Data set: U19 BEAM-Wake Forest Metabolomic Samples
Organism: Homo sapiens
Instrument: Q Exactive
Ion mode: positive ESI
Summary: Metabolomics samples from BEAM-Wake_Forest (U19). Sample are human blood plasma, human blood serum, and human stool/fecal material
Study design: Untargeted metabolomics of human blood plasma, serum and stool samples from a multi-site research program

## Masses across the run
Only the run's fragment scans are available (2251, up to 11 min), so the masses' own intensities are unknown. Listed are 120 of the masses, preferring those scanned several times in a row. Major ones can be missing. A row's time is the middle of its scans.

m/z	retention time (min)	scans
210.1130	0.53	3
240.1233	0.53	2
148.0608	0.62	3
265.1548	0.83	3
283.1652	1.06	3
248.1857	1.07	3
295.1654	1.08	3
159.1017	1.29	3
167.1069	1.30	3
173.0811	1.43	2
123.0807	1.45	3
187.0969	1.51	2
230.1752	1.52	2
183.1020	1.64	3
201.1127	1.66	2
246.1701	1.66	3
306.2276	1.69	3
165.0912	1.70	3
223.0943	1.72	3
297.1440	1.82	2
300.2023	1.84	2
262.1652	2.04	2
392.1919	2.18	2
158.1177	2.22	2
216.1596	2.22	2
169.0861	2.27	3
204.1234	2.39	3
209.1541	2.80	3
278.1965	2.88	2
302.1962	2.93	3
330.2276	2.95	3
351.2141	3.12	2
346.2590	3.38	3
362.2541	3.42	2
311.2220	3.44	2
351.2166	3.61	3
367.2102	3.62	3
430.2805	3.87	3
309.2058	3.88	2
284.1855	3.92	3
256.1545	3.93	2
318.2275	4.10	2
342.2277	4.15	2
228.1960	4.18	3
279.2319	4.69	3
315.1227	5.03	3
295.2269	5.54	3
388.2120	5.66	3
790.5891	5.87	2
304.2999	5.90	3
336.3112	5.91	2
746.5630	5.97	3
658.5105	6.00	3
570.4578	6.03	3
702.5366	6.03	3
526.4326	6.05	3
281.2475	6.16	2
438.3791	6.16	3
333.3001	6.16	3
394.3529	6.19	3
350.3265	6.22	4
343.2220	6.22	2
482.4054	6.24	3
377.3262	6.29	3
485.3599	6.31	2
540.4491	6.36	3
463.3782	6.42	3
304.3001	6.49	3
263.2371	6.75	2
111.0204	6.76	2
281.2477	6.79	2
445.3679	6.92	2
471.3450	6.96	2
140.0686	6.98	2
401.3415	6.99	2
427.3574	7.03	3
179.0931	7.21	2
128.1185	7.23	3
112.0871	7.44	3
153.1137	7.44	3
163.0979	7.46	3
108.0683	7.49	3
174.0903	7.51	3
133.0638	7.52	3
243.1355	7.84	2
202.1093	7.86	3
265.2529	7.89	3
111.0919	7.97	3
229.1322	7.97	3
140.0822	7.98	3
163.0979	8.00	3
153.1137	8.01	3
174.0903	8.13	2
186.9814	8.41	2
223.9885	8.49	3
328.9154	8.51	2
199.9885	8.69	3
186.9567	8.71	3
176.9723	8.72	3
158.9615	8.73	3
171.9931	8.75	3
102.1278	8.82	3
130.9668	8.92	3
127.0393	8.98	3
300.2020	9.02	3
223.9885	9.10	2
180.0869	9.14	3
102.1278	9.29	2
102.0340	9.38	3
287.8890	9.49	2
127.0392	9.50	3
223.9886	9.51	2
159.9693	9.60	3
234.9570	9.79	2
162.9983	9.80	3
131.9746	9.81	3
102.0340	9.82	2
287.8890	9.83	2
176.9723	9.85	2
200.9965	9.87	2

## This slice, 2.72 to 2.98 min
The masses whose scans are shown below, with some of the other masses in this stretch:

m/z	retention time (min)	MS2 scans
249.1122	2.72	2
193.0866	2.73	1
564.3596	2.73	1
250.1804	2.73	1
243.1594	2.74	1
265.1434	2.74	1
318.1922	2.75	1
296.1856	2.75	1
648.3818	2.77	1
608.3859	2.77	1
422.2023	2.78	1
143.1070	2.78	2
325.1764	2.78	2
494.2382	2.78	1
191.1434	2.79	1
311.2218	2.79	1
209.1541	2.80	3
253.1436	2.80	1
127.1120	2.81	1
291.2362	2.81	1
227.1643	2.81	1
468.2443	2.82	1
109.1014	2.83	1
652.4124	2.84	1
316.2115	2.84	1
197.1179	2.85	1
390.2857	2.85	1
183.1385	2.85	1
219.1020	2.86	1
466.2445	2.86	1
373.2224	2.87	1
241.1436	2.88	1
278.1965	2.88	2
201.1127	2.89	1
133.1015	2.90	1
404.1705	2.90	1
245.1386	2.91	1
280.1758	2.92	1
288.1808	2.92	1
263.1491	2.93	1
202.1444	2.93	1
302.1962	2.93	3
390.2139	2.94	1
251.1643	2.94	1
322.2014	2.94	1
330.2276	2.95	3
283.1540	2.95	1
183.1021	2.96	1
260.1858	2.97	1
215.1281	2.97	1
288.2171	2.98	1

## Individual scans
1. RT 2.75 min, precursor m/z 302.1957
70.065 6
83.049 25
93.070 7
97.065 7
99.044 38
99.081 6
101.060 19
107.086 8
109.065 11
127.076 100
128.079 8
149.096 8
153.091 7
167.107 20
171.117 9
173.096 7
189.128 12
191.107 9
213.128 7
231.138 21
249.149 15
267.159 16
Likely formula C15H24O5 ([M+NH4]+, ion C15H28NO5+).
Chance of each structure for C15H24O5 [M+NH4]+:
  14-hydroxypentadecane-2,5,8,11-tetrone, CC(=O)CCC(=O)CCC(=O)CCC(=O)CCC(C)O (15%)
  something else (85%)
Assigned peaks:
  83.049 C5H7O+
  93.070 C7H9+
  97.065 C6H9O+
  99.044 C5H7O2+
  99.081 C6H11O+
  101.060 C5H9O2+
  107.086 C8H11+ (loss of C7H17NO5)
  109.065 C7H9O+ (loss of C8H19NO4)
  127.076 C7H11O2+ (loss of C8H17NO3)
  149.096 C10H13O+
  153.091 C9H13O2+ (loss of C6H15NO3)
  167.107 C10H15O2+ (loss of C5H13NO3)
  171.117 C13H15+
  173.096 C12H13O+
  189.128 C13H17O+
  191.107 C12H15O2+
  213.128 C15H17O+
  231.138 C15H19O2+
  249.149 C15H21O3+ (loss of 2 H2O + NH3)
  267.159 C15H23O4+ (loss of H2O + NH3)

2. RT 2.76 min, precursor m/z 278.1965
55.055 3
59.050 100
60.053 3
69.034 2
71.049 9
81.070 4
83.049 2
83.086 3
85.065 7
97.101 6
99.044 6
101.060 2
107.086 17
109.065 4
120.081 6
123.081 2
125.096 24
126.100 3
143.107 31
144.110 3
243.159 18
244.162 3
Likely formula C13H24O5 ([M+NH4]+, ion C13H28NO5+).
Assigned peaks:
  59.050 C3H7O+
  71.049 C4H7O+
  85.065 C5H9O+ (loss of C8H19NO4)
  97.101 C7H13+ (loss of C6H15NO5)
  99.044 C5H7O2+
  107.086 C8H11+
  109.065 C7H9O+
  125.096 C8H13O+
  143.107 C8H15O2+ (loss of C5H13NO3)
  243.159 C13H23O4+ (loss of H2O + NH3)

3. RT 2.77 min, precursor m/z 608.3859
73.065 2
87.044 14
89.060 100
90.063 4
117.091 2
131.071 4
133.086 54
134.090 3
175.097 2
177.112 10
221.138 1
Formula C26H54O14, ion [M+NH4]+. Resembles HO-PEG13-OH (OCCOCCOCCOCCOCCOCCOCCOCCOCCOCCOCCOCCOCCO) but not peak for peak; possibly an isomer.
Assigned peaks:
  73.065 C4H9O+
  87.044 C4H7O2+
  89.060 C4H9O2+
  117.091 C6H13O2+
  133.086 C6H13O3+
  177.112 C8H17O4+
  221.138 C10H21O5+

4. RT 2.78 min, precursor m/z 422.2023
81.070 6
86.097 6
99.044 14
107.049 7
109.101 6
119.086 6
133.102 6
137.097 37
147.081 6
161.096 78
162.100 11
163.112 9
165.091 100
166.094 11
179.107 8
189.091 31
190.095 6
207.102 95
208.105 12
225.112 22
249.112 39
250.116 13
Likely formula C18H28O10 ([M+NH4]+, ion C18H32NO10+).
Assigned peaks:
  81.070 C6H9+
  99.044 C5H7O2+
  107.049 C7H7O+
  109.101 C8H13+
  119.086 C9H11+
  133.102 C10H13+
  137.097 C9H13O+
  147.081 C10H11O+
  161.096 C11H13O+
  163.112 C11H15O+
  165.091 C10H13O2+
  179.107 C11H15O2+
  189.091 C12H13O2+
  207.102 C12H15O3+
  225.112 C12H17O4+ (loss of C6H15NO6)

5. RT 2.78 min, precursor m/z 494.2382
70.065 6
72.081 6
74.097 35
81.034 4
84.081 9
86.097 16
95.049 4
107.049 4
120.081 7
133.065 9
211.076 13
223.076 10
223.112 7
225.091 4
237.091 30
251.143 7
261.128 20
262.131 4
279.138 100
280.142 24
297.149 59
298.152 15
The ion is C25H36NO9+.
Assigned peaks:
  81.034 C5H5O+
  95.049 C6H7O+
  107.049 C7H7O+
  133.065 C9H9O+
  211.076 C14H11O2+
  223.076 C15H11O2+
  223.112 C16H15O+
  225.091 C15H13O2+
  237.091 C16H13O2+
  251.143 C18H19O+
  261.128 C19H17O+
  297.149 C19H21O3+ (loss of C6H15NO6)

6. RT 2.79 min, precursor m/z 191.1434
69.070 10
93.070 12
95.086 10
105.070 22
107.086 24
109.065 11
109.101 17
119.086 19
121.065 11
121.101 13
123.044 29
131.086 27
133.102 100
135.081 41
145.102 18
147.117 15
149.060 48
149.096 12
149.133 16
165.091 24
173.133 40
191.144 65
The ion is C13H19O+.
Assigned peaks:
  69.070 C5H9+ (loss of C8H10O)
  93.070 C7H9+ (loss of C6H10O)
  95.086 C7H11+ (loss of C6H8O)
  105.070 C8H9+ (loss of C5H10O)
  107.086 C8H11+ (loss of C5H8O)
  109.065 C7H9O+ (loss of C6H10)
  109.101 C8H13+ (loss of C5H6O)
  119.086 C9H11+ (loss of C4H8O)
  121.065 C8H9O+ (loss of C5H10)
  121.101 C9H13+ (loss of C4H6O)
  131.086 C10H11+ (loss of C3H8O)
  133.102 C10H13+ (loss of C3H6O)
  135.081 C9H11O+ (loss of C4H8)
  145.102 C11H13+ (loss of C2H6O)
  147.117 C11H15+ (loss of C2H4O)
  149.096 C10H13O+ (loss of C3H6)
  149.133 C11H17+ (loss of C2H2O)
  173.133 C13H17+ (loss of H2O)
  191.144 C13H19O+ (precursor)

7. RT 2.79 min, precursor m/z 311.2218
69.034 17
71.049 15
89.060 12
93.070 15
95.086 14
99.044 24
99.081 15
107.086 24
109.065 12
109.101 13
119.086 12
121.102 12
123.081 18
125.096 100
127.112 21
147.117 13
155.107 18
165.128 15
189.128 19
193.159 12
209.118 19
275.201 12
The ion is C18H31O4+.
Assigned peaks:
  69.034 C4H5O+
  71.049 C4H7O+
  93.070 C7H9+
  95.086 C7H11+
  99.044 C5H7O2+
  99.081 C6H11O+
  107.086 C8H11+
  109.065 C7H9O+
  109.101 C8H13+
  119.086 C9H11+ (loss of C9H20O4)
  121.102 C9H13+ (loss of C9H18O4)
  123.081 C8H11O+ (loss of C10H20O3)
  125.096 C8H13O+ (loss of C10H18O3)
  127.112 C8H15O+ (loss of C10H16O3)
  147.117 C11H15+ (loss of C7H16O4)
  155.107 C9H15O2+ (loss of C9H16O2)
  165.128 C11H17O+ (loss of C7H14O3)
  193.159 C13H21O+ (loss of C5H10O3)
  209.118 C12H17O3+ (loss of C6H14O)
  275.201 C18H27O2+ (loss of 2 H2O)

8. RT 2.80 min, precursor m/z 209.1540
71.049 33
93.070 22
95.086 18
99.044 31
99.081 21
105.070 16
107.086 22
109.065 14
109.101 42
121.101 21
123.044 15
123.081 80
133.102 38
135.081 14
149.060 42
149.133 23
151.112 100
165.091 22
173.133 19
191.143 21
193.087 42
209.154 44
Likely formula C13H20O2 ([M+H]+, ion C13H21O2+).
Chance of each structure for C13H20O2 [M+H]+:
  CC(=O)C=CC12OC1(C)CCCC2(C)C (11%)
  3,5,5-trimethyl-4-(3-oxobutyl)cyclohex-2-en-1-one, CC(=O)CCC1C(C)=CC(=O)CC1(C)C (9%)
  something else (80%)
Assigned peaks:
  71.049 C4H7O+ (loss of C9H14O)
  93.070 C7H9+ (loss of C6H12O2)
  95.086 C7H11+ (loss of C6H10O2)
  99.044 C5H7O2+ (loss of C8H14)
  99.081 C6H11O+ (loss of C7H10O)
  105.070 C8H9+ (loss of C5H12O2)
  107.086 C8H11+ (loss of C5H10O2)
  109.065 C7H9O+ (loss of C6H12O)
  109.101 C8H13+ (loss of C5H8O2)
  121.101 C9H13+ (loss of C4H8O2)
  123.044 C7H7O2+ (loss of C6H14)
  123.081 C8H11O+ (loss of C5H10O)
  133.102 C10H13+ (loss of C3H8O2)
  135.081 C9H11O+ (loss of C4H10O)
  149.133 C11H17+ (loss of C2H4O2)
  151.112 C10H15O+ (loss of C3H6O)
  165.091 C10H13O2+ (loss of C3H8)
  173.133 C13H17+ (loss of 2 H2O)
  191.143 C13H19O+ (loss of H2O)
  209.154 C13H21O2+ (precursor)

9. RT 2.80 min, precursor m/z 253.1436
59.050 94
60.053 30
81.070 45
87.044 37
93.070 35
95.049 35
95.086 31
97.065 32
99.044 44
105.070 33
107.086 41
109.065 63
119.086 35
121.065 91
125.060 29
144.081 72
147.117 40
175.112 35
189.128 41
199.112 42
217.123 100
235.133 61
The ion is C14H21O4+.
Assigned peaks:
  59.050 C3H7O+ (loss of C11H14O3)
  81.070 C6H9+ (loss of C8H12O4)
  87.044 C4H7O2+ (loss of C10H14O2)
  93.070 C7H9+ (loss of C7H12O4)
  95.049 C6H7O+ (loss of C8H14O3)
  95.086 C7H11+ (loss of C7H10O4)
  97.065 C6H9O+ (loss of C8H12O3)
  99.044 C5H7O2+ (loss of C9H14O2)
  105.070 C8H9+ (loss of C6H12O4)
  107.086 C8H11+ (loss of C6H10O4)
  109.065 C7H9O+ (loss of C7H12O3)
  119.086 C9H11+ (loss of C5H10O4)
  121.065 C8H9O+ (loss of C6H12O3)
  125.060 C7H9O2+ (loss of C7H12O2)
  147.117 C11H15+ (loss of C3H6O4)
  175.112 C12H15O+ (loss of C2H6O3)
  189.128 C13H17O+ (loss of CH2O2 + H2O)
  199.112 C14H15O+ (loss of 3 H2O)
  217.123 C14H17O2+ (loss of 2 H2O)
  235.133 C14H19O3+ (loss of H2O)

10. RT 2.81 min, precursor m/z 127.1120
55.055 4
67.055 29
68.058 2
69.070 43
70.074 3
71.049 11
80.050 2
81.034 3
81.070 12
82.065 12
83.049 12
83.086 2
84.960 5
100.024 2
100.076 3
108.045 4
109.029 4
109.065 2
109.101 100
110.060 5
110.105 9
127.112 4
The ion is C8H15O+.
Chance of each structure for C8H14O [M+H]+:
  sulcatone, CC(=O)CCC=C(C)C (17%)
  5-Octen-2-one, CCC=CCCC(C)=O (5%)
  5-Methyl-5-hepten-2-one, CC=C(C)CCC(C)=O (5%)
  something else (73%)
Assigned peaks:
  67.055 C5H7+ (loss of C3H8O)
  69.070 C5H9+ (loss of C3H6O)
  71.049 C4H7O+ (loss of C4H8)
  81.070 C6H9+ (loss of C2H6O)
  83.049 C5H7O+ (loss of C3H8)
  109.101 C8H13+ (loss of H2O)
  127.112 C8H15O+ (precursor)

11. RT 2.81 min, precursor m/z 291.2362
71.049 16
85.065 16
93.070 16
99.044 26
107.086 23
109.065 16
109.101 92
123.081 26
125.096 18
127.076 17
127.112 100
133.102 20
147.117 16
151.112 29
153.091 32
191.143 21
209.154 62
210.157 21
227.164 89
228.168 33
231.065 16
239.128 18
Tentative composition C15H32NO4+. What was isolated is the M+1 isotope of that ion.

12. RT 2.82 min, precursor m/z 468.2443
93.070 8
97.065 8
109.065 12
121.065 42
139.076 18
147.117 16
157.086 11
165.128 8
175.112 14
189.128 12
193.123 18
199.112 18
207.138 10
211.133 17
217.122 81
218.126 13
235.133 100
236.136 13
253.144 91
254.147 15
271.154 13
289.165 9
Likely formula C20H34O11 ([M+NH4]+, ion C20H38NO11+).
Assigned peaks:
  93.070 C7H9+
  97.065 C6H9O+
  109.065 C7H9O+
  121.065 C8H9O+
  139.076 C8H11O2+
  147.117 C11H15+
  157.086 C8H13O3+
  165.128 C11H17O+
  175.112 C12H15O+
  189.128 C13H17O+
  193.123 C12H17O2+
  199.112 C14H15O+
  207.138 C13H19O2+
  211.133 C12H19O3+
  217.122 C14H17O2+
  235.133 C14H19O3+
  253.144 C14H21O4+
  271.154 C14H23O5+ (loss of C6H15NO6)
  289.165 C14H25O6+ (loss of C6H13NO5)

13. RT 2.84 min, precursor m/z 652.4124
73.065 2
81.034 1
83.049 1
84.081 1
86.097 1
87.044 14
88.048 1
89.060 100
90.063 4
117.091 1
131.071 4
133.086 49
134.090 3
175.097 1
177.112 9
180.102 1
Tentative: HO-PEG14-OH (C28H58O15, [M+NH4]+), OCCOCCOCCOCCOCCOCCOCCOCCOCCOCCOCCOCCOCCOCCO, or a close isomer.
Assigned peaks:
  73.065 C4H9O+
  87.044 C4H7O2+
  89.060 C4H9O2+
  117.091 C6H13O2+
  131.071 C6H11O3+
  133.086 C6H13O3+
  175.097 C8H15O4+
  177.112 C8H17O4+

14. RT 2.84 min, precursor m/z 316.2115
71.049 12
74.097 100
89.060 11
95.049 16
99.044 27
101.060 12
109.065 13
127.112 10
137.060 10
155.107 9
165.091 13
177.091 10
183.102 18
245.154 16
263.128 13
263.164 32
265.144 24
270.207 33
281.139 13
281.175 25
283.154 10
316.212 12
The ion is C16H30NO5+.
Assigned peaks:
  71.049 C4H7O+
  89.060 C4H9O2+
  95.049 C6H7O+
  99.044 C5H7O2+
  101.060 C5H9O2+
  109.065 C7H9O+
  127.112 C8H15O+ (loss of C8H15NO4)
  137.060 C8H9O2+
  155.107 C9H15O2+ (loss of C7H15NO3)
  165.091 C10H13O2+
  183.102 C10H15O3+ (loss of C6H15NO2)
  245.154 C16H21O2+
  263.164 C16H23O3+ (loss of 2 H2O + NH3)
  270.207 C15H28NO3+ (loss of CH2O2)
  281.175 C16H25O4+ (loss of H2O + NH3)
  316.212 C16H30NO5+ (precursor)

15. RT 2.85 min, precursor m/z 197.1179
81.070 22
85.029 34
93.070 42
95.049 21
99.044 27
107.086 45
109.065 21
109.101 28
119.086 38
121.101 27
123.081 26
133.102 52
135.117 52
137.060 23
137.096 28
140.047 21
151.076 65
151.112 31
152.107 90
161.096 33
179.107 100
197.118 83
The ion is C11H17O3+.
Chance of each structure for C11H16O3 [M+H]+:
  Loliolide, CC1(C)CC(O)CC2(C)OC(=O)C=C12 (19%)
  something else (81%)
Assigned peaks:
  81.070 C6H9+ (loss of C5H8O3)
  85.029 C4H5O2+ (loss of C7H12O)
  93.070 C7H9+ (loss of C4H8O3)
  95.049 C6H7O+ (loss of C5H10O2)
  99.044 C5H7O2+ (loss of C6H10O)
  107.086 C8H11+ (loss of C3H6O3)
  109.065 C7H9O+ (loss of C4H8O2)
  109.101 C8H13+ (loss of C3H4O3)
  119.086 C9H11+ (loss of C2H6O3)
  121.101 C9H13+ (loss of C2H4O3)
  123.081 C8H11O+ (loss of C3H6O2)
  133.102 C10H13+ (loss of CH2O2 + H2O)
  135.117 C10H15+ (loss of CH2O3)
  137.060 C8H9O2+ (loss of C3H8O)
  137.096 C9H13O+ (loss of C2H4O2)
  140.047 C7H8O3+•
  151.076 C9H11O2+ (loss of C2H6O)
  151.112 C10H15O+ (loss of CH2O2)
  161.096 C11H13O+ (loss of 2 H2O)
  179.107 C11H15O2+ (loss of H2O)
  197.118 C11H17O3+ (precursor)

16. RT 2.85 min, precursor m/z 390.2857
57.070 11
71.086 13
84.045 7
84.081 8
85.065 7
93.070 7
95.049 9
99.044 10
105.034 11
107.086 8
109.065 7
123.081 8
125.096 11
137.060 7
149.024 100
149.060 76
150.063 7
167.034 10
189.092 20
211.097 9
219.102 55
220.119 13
Fragments with one fitting formula: 137.060 C8H9O2+, 125.096 C8H13O+, 123.081 C8H11O+, 109.065 C7H9O+, 107.086 C8H11+, 99.044 C5H7O2+, 95.049 C6H7O+, 93.070 C7H9+, 85.065 C5H9O+, 84.081 C5H10N+, 84.045 C4H6NO+, 71.086 C5H11+, 57.070 C4H9+. No confident formula. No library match.

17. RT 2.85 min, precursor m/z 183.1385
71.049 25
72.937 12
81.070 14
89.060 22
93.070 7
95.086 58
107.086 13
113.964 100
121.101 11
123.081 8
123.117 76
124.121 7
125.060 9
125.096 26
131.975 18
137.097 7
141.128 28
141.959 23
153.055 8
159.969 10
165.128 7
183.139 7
Likely formula C11H18O2 ([M+H]+, ion C11H19O2+).
Assigned peaks:
  71.049 C4H7O+ (loss of C7H12O)
  81.070 C6H9+ (loss of C5H10O2)
  93.070 C7H9+ (loss of C4H10O2)
  95.086 C7H11+ (loss of C4H8O2)
  107.086 C8H11+ (loss of C3H8O2)
  121.101 C9H13+ (loss of C2H6O2)
  123.081 C8H11O+ (loss of C3H8O)
  123.117 C9H15+ (loss of C2H4O2)
  125.060 C7H9O2+ (loss of C4H10)
  125.096 C8H13O+ (loss of C3H6O)
  137.097 C9H13O+ (loss of C2H6O)
  141.128 C9H17O+ (loss of C2H2O)
  165.128 C11H17O+ (loss of H2O)
  183.139 C11H19O2+ (precursor)

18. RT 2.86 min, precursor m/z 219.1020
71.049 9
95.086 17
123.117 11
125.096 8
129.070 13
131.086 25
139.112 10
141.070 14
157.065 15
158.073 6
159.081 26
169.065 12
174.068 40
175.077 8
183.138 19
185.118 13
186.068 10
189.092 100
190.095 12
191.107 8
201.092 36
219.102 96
The ion is C13H15O3+.
Assigned peaks:
  71.049 C4H7O+ (loss of C9H8O2)
  95.086 C7H11+ (loss of C6H4O3)
  129.070 C10H9+ (loss of C3H6O3)
  131.086 C10H11+ (loss of C3H4O3)
  141.070 C11H9+ (loss of C2H6O3)
  157.065 C11H9O+ (loss of C2H6O2)
  159.081 C11H11O+ (loss of C2H4O2)
  169.065 C12H9O+
  174.068 C11H10O2+•
  189.092 C12H13O2+ (loss of CH2O)
  191.107 C12H15O2+ (loss of CO)
  201.092 C13H13O2+ (loss of H2O)
  219.102 C13H15O3+ (precursor)

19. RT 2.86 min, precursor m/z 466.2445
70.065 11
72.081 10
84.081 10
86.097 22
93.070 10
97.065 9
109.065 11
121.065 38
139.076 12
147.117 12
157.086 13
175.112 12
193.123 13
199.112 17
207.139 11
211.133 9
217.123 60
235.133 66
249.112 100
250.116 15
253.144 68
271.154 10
Tentative composition C24H36NO8+.
Assigned peaks:
  93.070 C7H9+
  97.065 C6H9O+
  109.065 C7H9O+
  121.065 C8H9O+
  139.076 C8H11O2+
  147.117 C11H15+
  157.086 C8H13O3+
  175.112 C12H15O+
  193.123 C12H17O2+
  199.112 C14H15O+
  207.139 C13H19O2+
  211.133 C12H19O3+
  217.123 C14H17O2+
  235.133 C14H19O3+
  249.112 C14H17O4+
  253.144 C14H21O4+
  271.154 C14H23O5+ (loss of C10H13NO3)

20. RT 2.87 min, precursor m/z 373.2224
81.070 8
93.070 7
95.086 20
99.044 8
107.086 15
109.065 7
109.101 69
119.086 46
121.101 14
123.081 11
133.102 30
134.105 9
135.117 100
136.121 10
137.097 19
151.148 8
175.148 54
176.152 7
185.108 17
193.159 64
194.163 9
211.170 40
Likely formula C19H32O7 ([M+H]+, ion C19H33O7+). Likely class: Fatty Acyls.
Chance of each structure for C19H32O7 [M+H]+:
  CC1=CC(=O)CC(C)(C)C1CCC(C)OC1OC(CO)C(O)C(O)C1O (12%)
  something else (88%)
Assigned peaks:
  81.070 C6H9+
  93.070 C7H9+
  95.086 C7H11+
  99.044 C5H7O2+
  107.086 C8H11+
  109.065 C7H9O+
  109.101 C8H13+
  119.086 C9H11+
  121.101 C9H13+
  123.081 C8H11O+
  133.102 C10H13+
  135.117 C10H15+
  137.097 C9H13O+
  151.148 C11H19+
  175.148 C13H19+ (loss of C6H14O7)
  193.159 C13H21O+ (loss of C6H12O6)
  211.170 C13H23O2+ (loss of C6H10O5)

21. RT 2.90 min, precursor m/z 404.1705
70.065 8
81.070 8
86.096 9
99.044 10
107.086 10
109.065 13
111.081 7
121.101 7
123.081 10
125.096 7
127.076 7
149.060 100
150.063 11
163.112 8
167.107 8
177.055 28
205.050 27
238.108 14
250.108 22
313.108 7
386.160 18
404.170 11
The ion is C21H26NO7+.
Assigned peaks:
  70.065 C4H8N+
  81.070 C6H9+
  86.096 C5H12N+
  99.044 C5H7O2+
  107.086 C8H11+
  109.065 C7H9O+
  111.081 C7H11O+
  121.101 C9H13+
  123.081 C8H11O+
  125.096 C8H13O+
  127.076 C7H11O2+
  149.060 C9H9O2+
  163.112 C11H15O+
  167.107 C10H15O2+
  177.055 C10H9O3+
  205.050 C11H9O4+ (loss of C10H17NO3)
  238.108 C12H16NO4+ (loss of C9H10O3)
  250.108 C13H16NO4+ (loss of C8H10O3)
  313.108 C18H17O5+ (loss of C3H9NO2)
  386.160 C21H24NO6+ (loss of H2O)
  404.170 C21H26NO7+ (precursor)

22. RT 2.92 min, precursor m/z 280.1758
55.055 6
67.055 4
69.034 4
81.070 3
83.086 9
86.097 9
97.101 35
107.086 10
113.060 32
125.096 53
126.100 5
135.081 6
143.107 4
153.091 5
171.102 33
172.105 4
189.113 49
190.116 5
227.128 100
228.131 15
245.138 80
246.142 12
Likely formula C12H22O6 ([M+NH4]+, ion C12H26NO6+).
Assigned peaks:
  55.055 C4H7+
  67.055 C5H7+
  83.086 C6H11+ (loss of C6H15NO6)
  97.101 C7H13+ (loss of C5H13NO6)
  107.086 C8H11+
  113.060 C6H9O2+
  125.096 C8H13O+
  135.081 C9H11O+
  153.091 C9H13O2+
  171.102 C9H15O3+
  189.113 C9H17O4+ (loss of C3H9NO2)
  227.128 C12H19O4+ (loss of 2 H2O + NH3)
  245.138 C12H21O5+ (loss of H2O + NH3)

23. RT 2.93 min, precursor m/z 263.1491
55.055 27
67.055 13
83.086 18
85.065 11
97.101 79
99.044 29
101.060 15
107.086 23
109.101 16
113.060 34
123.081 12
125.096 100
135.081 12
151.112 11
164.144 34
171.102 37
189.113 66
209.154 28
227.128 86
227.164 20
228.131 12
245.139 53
Appears at about the same time as scan 22, and together they fit one molecule, C12H22O6, as [M+NH4]+ there and [M+H]+ here. Tentative: MG 9:1;O2 (C12H22O6, [M+H]+). Only the carbons, unsaturation and extra oxygens of the chain are known. Belongs to monoacylglycerol.
Assigned peaks:
  55.055 C4H7+
  67.055 C5H7+ (loss of C7H16O6)
  83.086 C6H11+ (loss of C6H12O6)
  97.101 C7H13+ (loss of C5H10O6)
  107.086 C8H11+
  109.101 C8H13+ (loss of C4H10O6)
  125.096 C8H13O+ (loss of C4H10O5)
  135.081 C9H11O+
  171.102 C9H15O3+ (loss of C3H8O3)
  189.113 C9H17O4+ (loss of C3H6O2)
  227.128 C12H19O4+ (loss of 2 H2O)
  245.139 C12H21O5+ (loss of H2O)

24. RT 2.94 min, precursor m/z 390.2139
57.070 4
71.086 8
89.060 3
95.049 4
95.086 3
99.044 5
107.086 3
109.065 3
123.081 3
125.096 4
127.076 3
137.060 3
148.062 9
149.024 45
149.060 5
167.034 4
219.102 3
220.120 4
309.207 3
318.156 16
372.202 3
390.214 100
Ion C19H28N5O4+; neutral C19H27N5O4, RDBE 9; structure open.
Assigned peaks:
  57.070 C4H9+
  71.086 C5H11+
  95.049 C6H7O+
  95.086 C7H11+
  99.044 C5H7O2+
  107.086 C8H11+
  109.065 C7H9O+
  123.081 C8H11O+
  125.096 C8H13O+
  127.076 C7H11O2+
  137.060 C8H9O2+
  148.062 C6H6N5+
  149.024 C8H5O3+
  149.060 C9H9O2+
  167.034 C8H7O4+
  219.102 C13H15O3+ (loss of C6H13N5O)
  220.120 C10H14N5O+ (loss of C9H14O3)
  318.156 C15H20N5O3+ (loss of C4H8O)
  390.214 C19H28N5O4+ (precursor)

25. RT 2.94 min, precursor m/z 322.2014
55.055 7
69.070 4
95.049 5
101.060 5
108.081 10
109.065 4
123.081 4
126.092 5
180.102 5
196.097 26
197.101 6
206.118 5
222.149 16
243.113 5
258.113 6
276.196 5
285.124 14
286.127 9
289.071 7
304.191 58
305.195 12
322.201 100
Likely formula C18H27NO4 ([M+H]+, ion C18H28NO4+).
Assigned peaks:
  55.055 C4H7+
  69.070 C5H9+
  95.049 C6H7O+
  101.060 C5H9O2+
  108.081 C7H10N+
  109.065 C7H9O+
  123.081 C8H11O+ (loss of C10H17NO3)
  126.092 C7H12NO+ (loss of C11H16O3)
  180.102 C10H14NO2+ (loss of C8H14O2)
  196.097 C10H14NO3+ (loss of C8H14O)
  206.118 C12H16NO2+ (loss of C6H12O2)
  222.149 C13H20NO2+ (loss of C5H8O2)
  276.196 C17H26NO2+ (loss of CH2O2)
  304.191 C18H26NO3+ (loss of H2O)
  322.201 C18H28NO4+ (precursor)

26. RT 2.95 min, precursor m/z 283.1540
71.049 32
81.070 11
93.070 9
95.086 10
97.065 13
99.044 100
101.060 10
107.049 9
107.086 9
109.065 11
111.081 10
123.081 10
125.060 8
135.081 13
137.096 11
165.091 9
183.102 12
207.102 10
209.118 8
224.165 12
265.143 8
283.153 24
The ion is C15H23O5+.
Assigned peaks:
  71.049 C4H7O+
  81.070 C6H9+
  93.070 C7H9+ (loss of C8H14O5)
  95.086 C7H11+ (loss of C8H12O5)
  97.065 C6H9O+ (loss of C9H14O4)
  99.044 C5H7O2+ (loss of C10H16O3)
  101.060 C5H9O2+ (loss of C10H14O3)
  107.049 C7H7O+ (loss of C8H16O4)
  107.086 C8H11+ (loss of C7H12O5)
  109.065 C7H9O+ (loss of C8H14O4)
  111.081 C7H11O+ (loss of C8H12O4)
  123.081 C8H11O+ (loss of C7H12O4)
  125.060 C7H9O2+ (loss of C8H14O3)
  135.081 C9H11O+ (loss of C6H12O4)
  137.096 C9H13O+ (loss of C6H10O4)
  165.091 C10H13O2+ (loss of C5H10O3)
  183.102 C10H15O3+ (loss of C5H8O2)
  207.102 C12H15O3+ (loss of C3H8O2)
  209.118 C12H17O3+ (loss of C3H6O2)
  283.153 C15H23O5+ (precursor)

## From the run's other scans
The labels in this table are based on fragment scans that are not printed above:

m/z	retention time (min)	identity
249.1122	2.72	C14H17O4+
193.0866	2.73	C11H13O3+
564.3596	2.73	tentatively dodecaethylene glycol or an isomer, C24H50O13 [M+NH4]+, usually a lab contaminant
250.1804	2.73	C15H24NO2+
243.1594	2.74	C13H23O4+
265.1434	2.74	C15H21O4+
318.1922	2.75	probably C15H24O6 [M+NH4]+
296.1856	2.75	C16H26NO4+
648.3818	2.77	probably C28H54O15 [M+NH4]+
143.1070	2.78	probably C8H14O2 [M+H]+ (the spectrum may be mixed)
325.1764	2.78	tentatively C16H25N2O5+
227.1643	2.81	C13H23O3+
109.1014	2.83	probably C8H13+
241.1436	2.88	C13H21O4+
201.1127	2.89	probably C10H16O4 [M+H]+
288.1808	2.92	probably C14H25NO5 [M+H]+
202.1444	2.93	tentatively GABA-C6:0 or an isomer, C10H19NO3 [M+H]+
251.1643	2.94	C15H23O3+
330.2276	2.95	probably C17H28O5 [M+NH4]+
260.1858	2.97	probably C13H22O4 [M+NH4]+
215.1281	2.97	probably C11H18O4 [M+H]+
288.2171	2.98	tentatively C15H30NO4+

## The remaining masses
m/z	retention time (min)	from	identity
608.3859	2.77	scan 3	tentatively HO-PEG13-OH or an isomer, C26H54O14 [M+NH4]+, usually a lab contaminant
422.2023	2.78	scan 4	probably C18H28O10 [M+NH4]+
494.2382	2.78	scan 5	C25H36NO9+
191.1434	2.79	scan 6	C13H19O+
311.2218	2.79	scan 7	C18H31O4+
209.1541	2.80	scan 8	probably C13H20O2 [M+H]+
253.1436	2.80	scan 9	C14H21O4+
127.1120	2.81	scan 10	C8H15O+
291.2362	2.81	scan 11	perhaps an isotope peak of C15H32NO4+
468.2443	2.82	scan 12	probably C20H34O11 [M+NH4]+
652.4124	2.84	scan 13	tentatively HO-PEG14-OH or an isomer, C28H58O15 [M+NH4]+, usually a lab contaminant
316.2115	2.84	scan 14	C16H30NO5+
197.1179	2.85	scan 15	C11H17O3+
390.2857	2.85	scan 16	unknown
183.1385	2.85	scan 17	probably C11H18O2 [M+H]+
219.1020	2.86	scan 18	C13H15O3+
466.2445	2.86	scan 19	tentatively C24H36NO8+
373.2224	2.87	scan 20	probably C19H32O7 [M+H]+
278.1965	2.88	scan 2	probably C13H24O5 [M+NH4]+
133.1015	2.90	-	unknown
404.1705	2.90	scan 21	C21H26NO7+
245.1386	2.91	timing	probably [M+H-H2O]+ of the molecule that gives 263.1491 (tentatively MG 9:1;O2 or an isomer)
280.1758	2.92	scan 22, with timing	probably [M+NH4]+ of the molecule that gives 263.1491 (tentatively MG 9:1;O2 or an isomer)
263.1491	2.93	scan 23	tentatively MG 9:1;O2 or an isomer, C12H22O6 [M+H]+
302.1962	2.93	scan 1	probably C15H24O5 [M+NH4]+
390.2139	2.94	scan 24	C19H28N5O4+
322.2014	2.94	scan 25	probably C18H27NO4 [M+H]+
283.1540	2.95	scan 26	C15H23O5+
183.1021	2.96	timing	probably [M+H-H2O]+ of the molecule that gives 201.1127 (C10H16O4)

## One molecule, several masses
- At 2.89 min, 2 masses probably come from one molecule, C10H16O4: 201.1127 [M+H]+ and 183.1021 [M+H-H2O]+.
- At 2.93 min, 3 masses probably come from one molecule, tentatively MG 9:1;O2 or an isomer (C12H22O6): 263.1491 [M+H]+, 280.1758 [M+NH4]+ and 245.1386 [M+H-H2O]+.